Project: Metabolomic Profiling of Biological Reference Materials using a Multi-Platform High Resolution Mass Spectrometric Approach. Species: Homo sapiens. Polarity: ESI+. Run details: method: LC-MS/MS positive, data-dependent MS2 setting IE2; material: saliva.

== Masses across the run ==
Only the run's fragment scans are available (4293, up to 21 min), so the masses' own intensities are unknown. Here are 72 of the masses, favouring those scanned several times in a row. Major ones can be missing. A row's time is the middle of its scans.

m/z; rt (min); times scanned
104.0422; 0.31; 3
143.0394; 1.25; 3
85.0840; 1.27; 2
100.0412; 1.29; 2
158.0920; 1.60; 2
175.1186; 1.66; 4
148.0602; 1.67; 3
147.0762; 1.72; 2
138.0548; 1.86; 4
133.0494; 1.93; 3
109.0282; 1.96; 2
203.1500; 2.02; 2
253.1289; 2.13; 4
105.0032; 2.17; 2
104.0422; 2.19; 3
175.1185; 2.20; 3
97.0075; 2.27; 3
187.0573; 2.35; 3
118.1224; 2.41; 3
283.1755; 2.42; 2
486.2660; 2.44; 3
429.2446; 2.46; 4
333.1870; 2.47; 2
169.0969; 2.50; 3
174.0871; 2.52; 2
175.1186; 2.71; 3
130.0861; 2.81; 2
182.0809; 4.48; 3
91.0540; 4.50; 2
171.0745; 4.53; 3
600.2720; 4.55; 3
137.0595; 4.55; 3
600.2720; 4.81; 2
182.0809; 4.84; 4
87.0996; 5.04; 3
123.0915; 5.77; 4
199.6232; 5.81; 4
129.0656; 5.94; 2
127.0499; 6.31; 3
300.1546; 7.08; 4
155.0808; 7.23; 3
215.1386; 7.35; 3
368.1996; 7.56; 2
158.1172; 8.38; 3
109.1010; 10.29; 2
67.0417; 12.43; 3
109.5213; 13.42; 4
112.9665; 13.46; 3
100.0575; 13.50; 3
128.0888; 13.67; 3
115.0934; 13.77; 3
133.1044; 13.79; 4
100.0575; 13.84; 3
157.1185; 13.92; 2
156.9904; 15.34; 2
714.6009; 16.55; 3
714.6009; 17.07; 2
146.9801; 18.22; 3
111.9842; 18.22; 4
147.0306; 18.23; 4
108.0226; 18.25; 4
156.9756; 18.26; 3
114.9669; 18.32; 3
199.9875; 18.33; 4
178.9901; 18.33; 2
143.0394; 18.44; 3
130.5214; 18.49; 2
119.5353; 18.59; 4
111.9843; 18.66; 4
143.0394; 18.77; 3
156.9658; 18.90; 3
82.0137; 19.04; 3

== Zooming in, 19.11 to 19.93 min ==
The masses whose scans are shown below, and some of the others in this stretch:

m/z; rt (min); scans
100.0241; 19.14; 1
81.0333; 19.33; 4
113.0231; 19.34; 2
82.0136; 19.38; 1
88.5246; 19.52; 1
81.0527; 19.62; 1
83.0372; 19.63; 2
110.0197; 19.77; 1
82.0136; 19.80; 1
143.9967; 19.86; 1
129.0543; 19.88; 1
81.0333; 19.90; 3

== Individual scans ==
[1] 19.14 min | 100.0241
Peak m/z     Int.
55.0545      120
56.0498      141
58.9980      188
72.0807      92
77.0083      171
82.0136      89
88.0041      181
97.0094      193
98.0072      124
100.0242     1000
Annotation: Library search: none. Formula: undetermined. Precursor loses H2O to 82.0136.

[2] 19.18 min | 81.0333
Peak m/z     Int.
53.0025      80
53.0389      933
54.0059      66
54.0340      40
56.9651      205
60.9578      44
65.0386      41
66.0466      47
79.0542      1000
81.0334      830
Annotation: The ion is C5H5O+.

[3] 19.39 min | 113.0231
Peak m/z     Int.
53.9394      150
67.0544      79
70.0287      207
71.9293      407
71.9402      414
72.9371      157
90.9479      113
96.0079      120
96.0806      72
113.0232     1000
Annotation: C5H5O3+; most likely C5H4O3 as [M+H]+. No structure assigned.

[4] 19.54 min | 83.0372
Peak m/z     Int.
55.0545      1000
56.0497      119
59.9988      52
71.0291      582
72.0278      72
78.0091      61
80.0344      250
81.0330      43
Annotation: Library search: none. Formula: undetermined.

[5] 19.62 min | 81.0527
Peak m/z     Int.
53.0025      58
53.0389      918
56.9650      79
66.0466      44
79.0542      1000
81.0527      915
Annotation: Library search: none. Formula: undetermined.

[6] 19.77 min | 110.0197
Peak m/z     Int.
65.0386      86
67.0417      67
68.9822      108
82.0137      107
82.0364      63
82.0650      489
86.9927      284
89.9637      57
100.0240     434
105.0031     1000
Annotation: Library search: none. Formula: undetermined. By mass alone: 65.0386 C5H5+.

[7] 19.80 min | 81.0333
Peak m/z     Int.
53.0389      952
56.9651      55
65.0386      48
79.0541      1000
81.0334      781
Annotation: The ion is C5H5O+.

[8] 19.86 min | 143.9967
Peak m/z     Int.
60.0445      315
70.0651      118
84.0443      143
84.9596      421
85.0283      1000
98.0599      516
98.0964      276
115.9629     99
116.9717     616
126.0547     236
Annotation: Likely inorganic or metal-containing ion. This scan alone may not settle the call. Estimated probability 0.78.

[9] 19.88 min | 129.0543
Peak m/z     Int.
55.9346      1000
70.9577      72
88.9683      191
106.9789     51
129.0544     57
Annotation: Ion formula probably C6H9O3+. Some main peaks are unassigned, so the spectrum may be mixed.

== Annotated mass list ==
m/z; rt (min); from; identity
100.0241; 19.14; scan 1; no label
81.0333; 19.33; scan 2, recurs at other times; probably C5H5O+ (perhaps background, or a peak's tail)
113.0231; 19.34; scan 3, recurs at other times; probably C5H4O3 [M+H]+ (perhaps background, or a peak's tail)
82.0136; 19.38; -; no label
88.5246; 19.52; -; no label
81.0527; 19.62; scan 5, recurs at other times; no label (perhaps background, or a peak's tail)
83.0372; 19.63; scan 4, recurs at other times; no label (perhaps background, or a peak's tail)
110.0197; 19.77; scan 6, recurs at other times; no label (perhaps background, or a peak's tail)
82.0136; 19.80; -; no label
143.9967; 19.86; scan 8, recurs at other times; probably an inorganic or metal-containing ion (perhaps background, or a peak's tail)
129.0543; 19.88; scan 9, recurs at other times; tentatively C6H9O3+ (the spectrum may be mixed) (perhaps background, or a peak's tail)
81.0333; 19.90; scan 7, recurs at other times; probably C5H5O+ (perhaps background, or a peak's tail)